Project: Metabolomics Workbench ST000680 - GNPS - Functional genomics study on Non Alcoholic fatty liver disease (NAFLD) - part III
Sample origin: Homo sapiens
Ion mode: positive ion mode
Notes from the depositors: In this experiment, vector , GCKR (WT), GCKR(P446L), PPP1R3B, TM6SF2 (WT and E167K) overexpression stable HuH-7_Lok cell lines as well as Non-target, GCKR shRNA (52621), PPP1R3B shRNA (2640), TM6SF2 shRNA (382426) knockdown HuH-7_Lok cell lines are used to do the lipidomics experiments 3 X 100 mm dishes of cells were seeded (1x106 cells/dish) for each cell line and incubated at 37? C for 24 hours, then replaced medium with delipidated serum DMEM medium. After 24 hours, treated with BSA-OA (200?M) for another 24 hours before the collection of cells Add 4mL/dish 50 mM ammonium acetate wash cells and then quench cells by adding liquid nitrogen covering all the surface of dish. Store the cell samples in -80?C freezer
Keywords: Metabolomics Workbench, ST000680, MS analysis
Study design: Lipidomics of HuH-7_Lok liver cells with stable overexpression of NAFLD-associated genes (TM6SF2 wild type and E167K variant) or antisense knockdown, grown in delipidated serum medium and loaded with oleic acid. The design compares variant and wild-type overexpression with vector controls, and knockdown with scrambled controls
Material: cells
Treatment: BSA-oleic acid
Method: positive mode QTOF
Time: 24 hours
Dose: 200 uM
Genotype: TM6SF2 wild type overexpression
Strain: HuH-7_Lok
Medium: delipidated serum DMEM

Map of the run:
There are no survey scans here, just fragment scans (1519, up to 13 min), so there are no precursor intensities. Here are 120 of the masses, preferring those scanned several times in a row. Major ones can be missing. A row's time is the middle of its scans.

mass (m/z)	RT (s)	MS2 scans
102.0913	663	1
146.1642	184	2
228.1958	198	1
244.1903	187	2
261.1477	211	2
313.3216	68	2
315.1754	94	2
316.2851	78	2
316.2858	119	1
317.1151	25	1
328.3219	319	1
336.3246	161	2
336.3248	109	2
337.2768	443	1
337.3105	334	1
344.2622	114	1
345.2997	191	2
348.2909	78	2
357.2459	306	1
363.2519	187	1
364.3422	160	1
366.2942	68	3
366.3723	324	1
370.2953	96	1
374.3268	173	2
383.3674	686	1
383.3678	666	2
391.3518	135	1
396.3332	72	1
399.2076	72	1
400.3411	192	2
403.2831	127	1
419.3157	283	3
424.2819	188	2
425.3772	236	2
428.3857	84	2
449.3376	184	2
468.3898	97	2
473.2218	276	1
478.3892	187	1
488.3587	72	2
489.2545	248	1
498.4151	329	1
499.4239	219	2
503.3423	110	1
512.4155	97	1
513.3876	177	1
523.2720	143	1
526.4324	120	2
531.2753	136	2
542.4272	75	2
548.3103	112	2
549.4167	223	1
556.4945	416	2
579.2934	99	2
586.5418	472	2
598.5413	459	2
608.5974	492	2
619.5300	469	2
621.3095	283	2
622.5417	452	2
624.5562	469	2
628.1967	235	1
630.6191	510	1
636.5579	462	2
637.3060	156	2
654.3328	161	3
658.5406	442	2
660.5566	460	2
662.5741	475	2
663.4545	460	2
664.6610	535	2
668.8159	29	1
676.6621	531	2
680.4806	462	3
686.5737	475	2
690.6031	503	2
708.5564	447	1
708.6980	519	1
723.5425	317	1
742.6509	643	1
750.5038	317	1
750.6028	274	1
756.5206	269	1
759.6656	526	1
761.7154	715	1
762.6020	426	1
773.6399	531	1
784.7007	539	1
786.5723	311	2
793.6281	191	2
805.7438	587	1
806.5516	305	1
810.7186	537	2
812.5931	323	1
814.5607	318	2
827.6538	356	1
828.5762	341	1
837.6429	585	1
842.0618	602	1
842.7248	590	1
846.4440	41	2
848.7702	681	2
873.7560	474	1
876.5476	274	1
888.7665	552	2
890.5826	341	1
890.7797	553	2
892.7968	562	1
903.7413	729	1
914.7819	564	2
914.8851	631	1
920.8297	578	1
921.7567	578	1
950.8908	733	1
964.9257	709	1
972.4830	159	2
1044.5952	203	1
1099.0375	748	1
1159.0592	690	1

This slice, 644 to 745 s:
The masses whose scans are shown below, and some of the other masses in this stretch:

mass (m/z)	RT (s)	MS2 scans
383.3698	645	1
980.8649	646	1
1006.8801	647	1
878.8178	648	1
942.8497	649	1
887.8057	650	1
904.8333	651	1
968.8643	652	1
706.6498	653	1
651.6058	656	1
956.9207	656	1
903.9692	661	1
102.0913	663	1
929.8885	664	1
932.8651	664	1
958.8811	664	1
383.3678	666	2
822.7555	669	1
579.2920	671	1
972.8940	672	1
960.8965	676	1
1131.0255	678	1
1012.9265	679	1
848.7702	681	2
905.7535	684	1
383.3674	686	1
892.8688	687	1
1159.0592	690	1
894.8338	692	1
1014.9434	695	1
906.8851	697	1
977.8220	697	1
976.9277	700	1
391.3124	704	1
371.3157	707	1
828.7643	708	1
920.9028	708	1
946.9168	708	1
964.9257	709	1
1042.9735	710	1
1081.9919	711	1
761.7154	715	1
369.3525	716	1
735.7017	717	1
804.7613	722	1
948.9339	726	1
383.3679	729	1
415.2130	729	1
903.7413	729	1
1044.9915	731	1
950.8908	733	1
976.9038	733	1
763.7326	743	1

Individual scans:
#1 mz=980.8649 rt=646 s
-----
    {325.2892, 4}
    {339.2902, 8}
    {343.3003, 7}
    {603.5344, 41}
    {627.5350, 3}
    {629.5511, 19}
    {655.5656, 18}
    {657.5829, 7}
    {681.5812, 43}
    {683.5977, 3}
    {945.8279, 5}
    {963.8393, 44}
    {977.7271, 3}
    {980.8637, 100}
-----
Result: Level 3: TG 60:6 | C63H110O6 | [M+NH4]+. Sum composition; the individual chains are not resolved.
Peak formulas, by exact mass:
  980.8637: precursor
  963.8393: C63H111O6+ (loss of NH3)
  945.8279: C63H109O5+ (loss of H2O + NH3)
  683.5977: C45H79O4+
  681.5812: C45H77O4+
  657.5829: C43H77O4+
  655.5656: C43H75O4+
  629.5511: C41H73O4+
  627.5350: C41H71O4+
  603.5344: C39H71O4+
  343.3003: C24H39O+
  339.2902: C21H39O3+
  325.2892: C24H37+

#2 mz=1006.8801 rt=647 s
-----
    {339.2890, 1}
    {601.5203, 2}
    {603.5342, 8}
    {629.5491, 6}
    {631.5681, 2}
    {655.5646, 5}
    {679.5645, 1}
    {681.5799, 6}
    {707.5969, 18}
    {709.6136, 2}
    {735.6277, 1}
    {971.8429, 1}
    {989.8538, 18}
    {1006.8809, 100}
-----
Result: Lipid: TG 62:7 (C65H112O6, [M+NH4]+). Sum composition; the individual chains are not resolved.
Peak formulas, by exact mass:
  1006.8809: precursor
  989.8538: C65H113O6+ (loss of NH3)
  971.8429: C65H111O5+ (loss of H2O + NH3)
  735.6277: C49H83O4+
  709.6136: C47H81O4+
  707.5969: C47H79O4+
  681.5799: C45H77O4+
  679.5645: C45H75O4+
  655.5646: C43H75O4+
  629.5491: C41H73O4+
  603.5342: C39H71O4+
  601.5203: C39H69O4+
  339.2890: C21H39O3+

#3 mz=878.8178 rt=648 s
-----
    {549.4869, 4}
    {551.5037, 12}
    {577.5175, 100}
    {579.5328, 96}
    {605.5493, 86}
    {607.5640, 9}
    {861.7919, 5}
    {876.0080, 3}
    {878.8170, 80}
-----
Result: Level 3: TG 52:1 | C55H104O6 | [M+NH4]+. Only the total of carbons and double bonds is known.
Peak formulas, by exact mass:
  878.8170: precursor
  861.7919: C55H105O6+ (loss of NH3)
  607.5640: C39H75O4+
  605.5493: C39H73O4+
  579.5328: C37H71O4+
  577.5175: C37H69O4+
  551.5037: C35H67O4+

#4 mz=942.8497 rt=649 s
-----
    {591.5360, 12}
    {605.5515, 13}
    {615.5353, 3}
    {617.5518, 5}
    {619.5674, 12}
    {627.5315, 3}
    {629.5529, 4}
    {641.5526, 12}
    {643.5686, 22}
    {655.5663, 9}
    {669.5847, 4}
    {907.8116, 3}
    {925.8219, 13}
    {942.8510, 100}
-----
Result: [M+NH4]+ of TG 57:4, C60H108O6 (rule-based lipid annotation). Sum composition; the individual chains are not resolved.
Peak formulas, by exact mass:
  942.8510: precursor
  925.8219: C60H109O6+ (loss of NH3)
  907.8116: C60H107O5+ (loss of H2O + NH3)
  669.5847: C44H77O4+
  655.5663: C43H75O4+
  643.5686: C42H75O4+
  641.5526: C42H73O4+
  629.5529: C41H73O4+
  627.5315: C41H71O4+
  619.5674: C40H75O4+
  617.5518: C40H73O4+
  615.5353: C40H71O4+
  605.5515: C39H73O4+
  591.5360: C38H71O4+

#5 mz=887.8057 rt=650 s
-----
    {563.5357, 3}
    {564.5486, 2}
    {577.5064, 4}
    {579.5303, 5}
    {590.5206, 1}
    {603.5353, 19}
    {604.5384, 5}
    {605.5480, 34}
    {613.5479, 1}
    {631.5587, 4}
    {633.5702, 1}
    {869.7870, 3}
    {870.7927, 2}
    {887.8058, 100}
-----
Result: Ion formula probably C57H107O6+.
Peak formulas, by exact mass:
  887.8058: precursor
  605.5480: C39H73O4+
  603.5353: C39H71O4+

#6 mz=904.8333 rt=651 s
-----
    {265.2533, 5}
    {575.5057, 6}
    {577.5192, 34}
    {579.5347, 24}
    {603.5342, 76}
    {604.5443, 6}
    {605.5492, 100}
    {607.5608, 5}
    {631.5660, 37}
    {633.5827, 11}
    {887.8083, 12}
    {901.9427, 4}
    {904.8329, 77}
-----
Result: triacylglycerol; TG 54:2; C57H106O6; [M+NH4]+.
Peak formulas, by exact mass:
  904.8329: precursor
  887.8083: C57H107O6+ (loss of NH3)
  633.5827: C41H77O4+
  631.5660: C41H75O4+
  605.5492: C39H73O4+
  603.5342: C39H71O4+
  579.5347: C37H71O4+
  577.5192: C37H69O4+
  575.5057: C37H67O4+
  265.2533: C18H33O+

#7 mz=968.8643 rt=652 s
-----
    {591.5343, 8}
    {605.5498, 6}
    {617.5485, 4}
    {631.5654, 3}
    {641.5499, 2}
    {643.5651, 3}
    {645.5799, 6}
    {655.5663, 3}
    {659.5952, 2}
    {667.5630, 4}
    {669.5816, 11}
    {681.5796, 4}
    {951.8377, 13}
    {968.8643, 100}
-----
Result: Level 3: TG 59:5 | C62H110O6 | [M+NH4]+. Only the total of carbons and double bonds is known.
Peak formulas, by exact mass:
  968.8643: precursor
  951.8377: C62H111O6+ (loss of NH3)
  681.5796: C45H77O4+
  669.5816: C44H77O4+
  667.5630: C44H75O4+
  659.5952: C43H79O4+
  655.5663: C43H75O4+
  645.5799: C42H77O4+
  643.5651: C42H75O4+
  641.5499: C42H73O4+
  631.5654: C41H75O4+
  617.5485: C40H73O4+
  605.5498: C39H73O4+
  591.5343: C38H71O4+

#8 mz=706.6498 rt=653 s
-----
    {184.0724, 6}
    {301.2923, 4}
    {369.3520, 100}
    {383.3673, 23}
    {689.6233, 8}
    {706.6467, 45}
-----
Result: Level 3: CE 21:3 | C48H80O2 | [M+NH4]+. Double-bond position and branching are not determined.
Peak formulas, by exact mass:
  706.6467: precursor
  689.6233: C48H81O2+ (loss of NH3)
  383.3673: C28H47+
  369.3520: C27H45+

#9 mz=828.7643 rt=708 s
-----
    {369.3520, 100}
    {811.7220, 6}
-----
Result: Likely the lipid CE 30:5 (C57H94O2, [M+NH4]+). Estimated probability 0.71.
Peak formulas, by exact mass:
  369.3520: C27H45+

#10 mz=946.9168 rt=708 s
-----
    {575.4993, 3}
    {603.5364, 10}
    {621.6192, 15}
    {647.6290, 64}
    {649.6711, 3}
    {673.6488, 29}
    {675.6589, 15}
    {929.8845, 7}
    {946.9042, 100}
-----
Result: Ion formula probably C61H120NO5+. This ion alone may not settle the call.

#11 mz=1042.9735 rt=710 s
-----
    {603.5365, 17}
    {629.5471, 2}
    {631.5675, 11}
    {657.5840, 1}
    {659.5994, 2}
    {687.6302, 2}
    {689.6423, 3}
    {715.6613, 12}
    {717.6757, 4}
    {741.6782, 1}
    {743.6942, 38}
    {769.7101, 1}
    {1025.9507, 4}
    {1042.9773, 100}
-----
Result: Ion formula probably C67H128NO6+.
Peak formulas, by exact mass:
  1042.9773: precursor
  1025.9507: C67H125O6+ (loss of NH3)
  743.6942: C49H91O4+
  717.6757: C47H89O4+
  715.6613: C47H87O4+
  689.6423: C45H85O4+
  687.6302: C45H83O4+
  659.5994: C43H79O4+
  631.5675: C41H75O4+
  629.5471: C41H73O4+
  603.5365: C39H71O4+

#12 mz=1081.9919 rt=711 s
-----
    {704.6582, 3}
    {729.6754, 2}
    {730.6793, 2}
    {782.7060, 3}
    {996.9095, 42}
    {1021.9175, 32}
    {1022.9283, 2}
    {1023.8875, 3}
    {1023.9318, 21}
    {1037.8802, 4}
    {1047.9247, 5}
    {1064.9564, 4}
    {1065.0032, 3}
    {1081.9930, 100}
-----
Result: Ion formula probably C70H130NO6+. What was isolated is the M+1 isotope of that ion. Estimated probability 0.73.

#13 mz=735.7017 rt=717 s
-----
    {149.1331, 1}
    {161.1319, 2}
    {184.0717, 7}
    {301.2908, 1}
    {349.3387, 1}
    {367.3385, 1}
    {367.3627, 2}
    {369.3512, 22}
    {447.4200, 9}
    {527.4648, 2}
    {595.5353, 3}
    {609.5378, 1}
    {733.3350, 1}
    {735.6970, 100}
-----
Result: By mass alone: 161.1319 C12H17+, 149.1331 C11H17+.

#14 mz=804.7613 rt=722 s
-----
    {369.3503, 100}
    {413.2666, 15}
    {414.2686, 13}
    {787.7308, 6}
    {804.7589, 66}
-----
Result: Tentatively the lipid CE 28:3 (C55H94O2, [M+NH4]+). A better scan would help confirm this. Estimated probability 0.60.
Peak formulas, by exact mass:
  804.7589: precursor
  787.7308: C55H95O2+ (loss of NH3)
  369.3503: C27H45+

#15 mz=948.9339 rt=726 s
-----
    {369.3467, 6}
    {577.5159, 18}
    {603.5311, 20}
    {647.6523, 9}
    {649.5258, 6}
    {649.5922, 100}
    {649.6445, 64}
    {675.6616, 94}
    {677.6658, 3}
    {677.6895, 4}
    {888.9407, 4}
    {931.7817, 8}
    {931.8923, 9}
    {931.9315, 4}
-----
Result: Ion formula probably C61H122NO5+.

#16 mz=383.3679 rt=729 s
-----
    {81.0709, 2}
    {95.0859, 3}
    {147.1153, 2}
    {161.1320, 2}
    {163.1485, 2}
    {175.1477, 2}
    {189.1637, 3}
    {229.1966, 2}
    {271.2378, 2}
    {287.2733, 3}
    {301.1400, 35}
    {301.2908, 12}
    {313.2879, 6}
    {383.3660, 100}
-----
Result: By mass alone: 163.1485 C12H19+, 161.1320 C12H17+, 95.0859 C7H11+.

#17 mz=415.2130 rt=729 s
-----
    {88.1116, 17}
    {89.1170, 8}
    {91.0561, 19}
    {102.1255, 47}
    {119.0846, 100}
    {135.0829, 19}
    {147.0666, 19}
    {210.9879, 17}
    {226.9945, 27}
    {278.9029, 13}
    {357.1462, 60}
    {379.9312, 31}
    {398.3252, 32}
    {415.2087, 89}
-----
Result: By mass alone: 119.0846 C9H11+, 88.1116 C5H14N+.

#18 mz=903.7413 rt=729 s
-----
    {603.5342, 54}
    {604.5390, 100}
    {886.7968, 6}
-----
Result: Ion formula probably C57H100NaO6+.

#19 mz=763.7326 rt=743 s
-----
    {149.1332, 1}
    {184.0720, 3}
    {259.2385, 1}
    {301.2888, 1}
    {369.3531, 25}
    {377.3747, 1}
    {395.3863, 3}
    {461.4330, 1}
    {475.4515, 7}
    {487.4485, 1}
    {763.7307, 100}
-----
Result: Likely the lipid CE 26:1 (C53H94O2, [M+H]+). Estimated probability 0.80.
Peak formulas, by exact mass:
  763.7307: precursor
  487.4485: C33H59O2+
  475.4515: C32H59O2+
  395.3863: C26H51O2+
  369.3531: C27H45+
  301.2888: C22H37+

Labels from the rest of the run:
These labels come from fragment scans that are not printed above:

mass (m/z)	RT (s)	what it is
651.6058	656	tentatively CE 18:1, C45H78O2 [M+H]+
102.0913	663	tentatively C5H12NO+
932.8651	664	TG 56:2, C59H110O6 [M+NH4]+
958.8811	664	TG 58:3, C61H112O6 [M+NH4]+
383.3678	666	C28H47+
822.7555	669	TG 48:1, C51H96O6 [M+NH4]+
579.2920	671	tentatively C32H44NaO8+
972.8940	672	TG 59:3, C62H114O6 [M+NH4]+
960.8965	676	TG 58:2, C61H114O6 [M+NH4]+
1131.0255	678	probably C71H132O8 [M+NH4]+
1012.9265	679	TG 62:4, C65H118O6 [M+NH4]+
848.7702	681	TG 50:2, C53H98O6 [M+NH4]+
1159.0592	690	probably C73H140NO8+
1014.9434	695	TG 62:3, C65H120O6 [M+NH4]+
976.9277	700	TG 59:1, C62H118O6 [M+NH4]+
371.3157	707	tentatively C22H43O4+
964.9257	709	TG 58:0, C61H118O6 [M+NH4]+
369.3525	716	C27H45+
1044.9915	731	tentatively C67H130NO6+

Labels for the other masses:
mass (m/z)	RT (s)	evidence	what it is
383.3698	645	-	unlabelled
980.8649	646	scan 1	TG 60:6, C63H110O6 [M+NH4]+
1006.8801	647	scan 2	TG 62:7, C65H112O6 [M+NH4]+
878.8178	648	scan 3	TG 52:1, C55H104O6 [M+NH4]+
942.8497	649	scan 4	TG 57:4, C60H108O6 [M+NH4]+
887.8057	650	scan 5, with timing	probably [M+H]+ of the molecule that gives 904.8333 (TG 54:2)
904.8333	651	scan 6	TG 54:2, C57H106O6 [M+NH4]+
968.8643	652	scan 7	TG 59:5, C62H110O6 [M+NH4]+
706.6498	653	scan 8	CE 21:3, C48H80O2 [M+NH4]+
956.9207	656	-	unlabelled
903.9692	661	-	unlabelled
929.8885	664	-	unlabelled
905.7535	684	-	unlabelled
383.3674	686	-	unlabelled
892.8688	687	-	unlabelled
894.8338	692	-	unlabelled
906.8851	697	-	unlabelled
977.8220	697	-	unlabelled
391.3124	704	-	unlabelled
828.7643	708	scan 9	likely CE 30:5, C57H94O2 [M+NH4]+
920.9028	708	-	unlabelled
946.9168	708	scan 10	tentatively C61H120NO5+
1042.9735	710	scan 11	tentatively C67H128NO6+
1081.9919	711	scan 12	perhaps an isotope peak of C70H130NO6+
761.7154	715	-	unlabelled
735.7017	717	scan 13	unlabelled
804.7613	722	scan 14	tentatively CE 28:3, C55H94O2 [M+NH4]+
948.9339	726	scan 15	tentatively C61H122NO5+
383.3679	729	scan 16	unlabelled
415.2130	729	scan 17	unlabelled
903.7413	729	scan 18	tentatively C57H100NaO6+
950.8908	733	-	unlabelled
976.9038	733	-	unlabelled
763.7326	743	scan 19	likely CE 26:1, C53H94O2 [M+H]+

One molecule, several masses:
- At 651 s, 2 masses probably come from one molecule, TG 54:2 (C57H106O6): 904.8333 [M+NH4]+ and 887.8057 [M+H]+.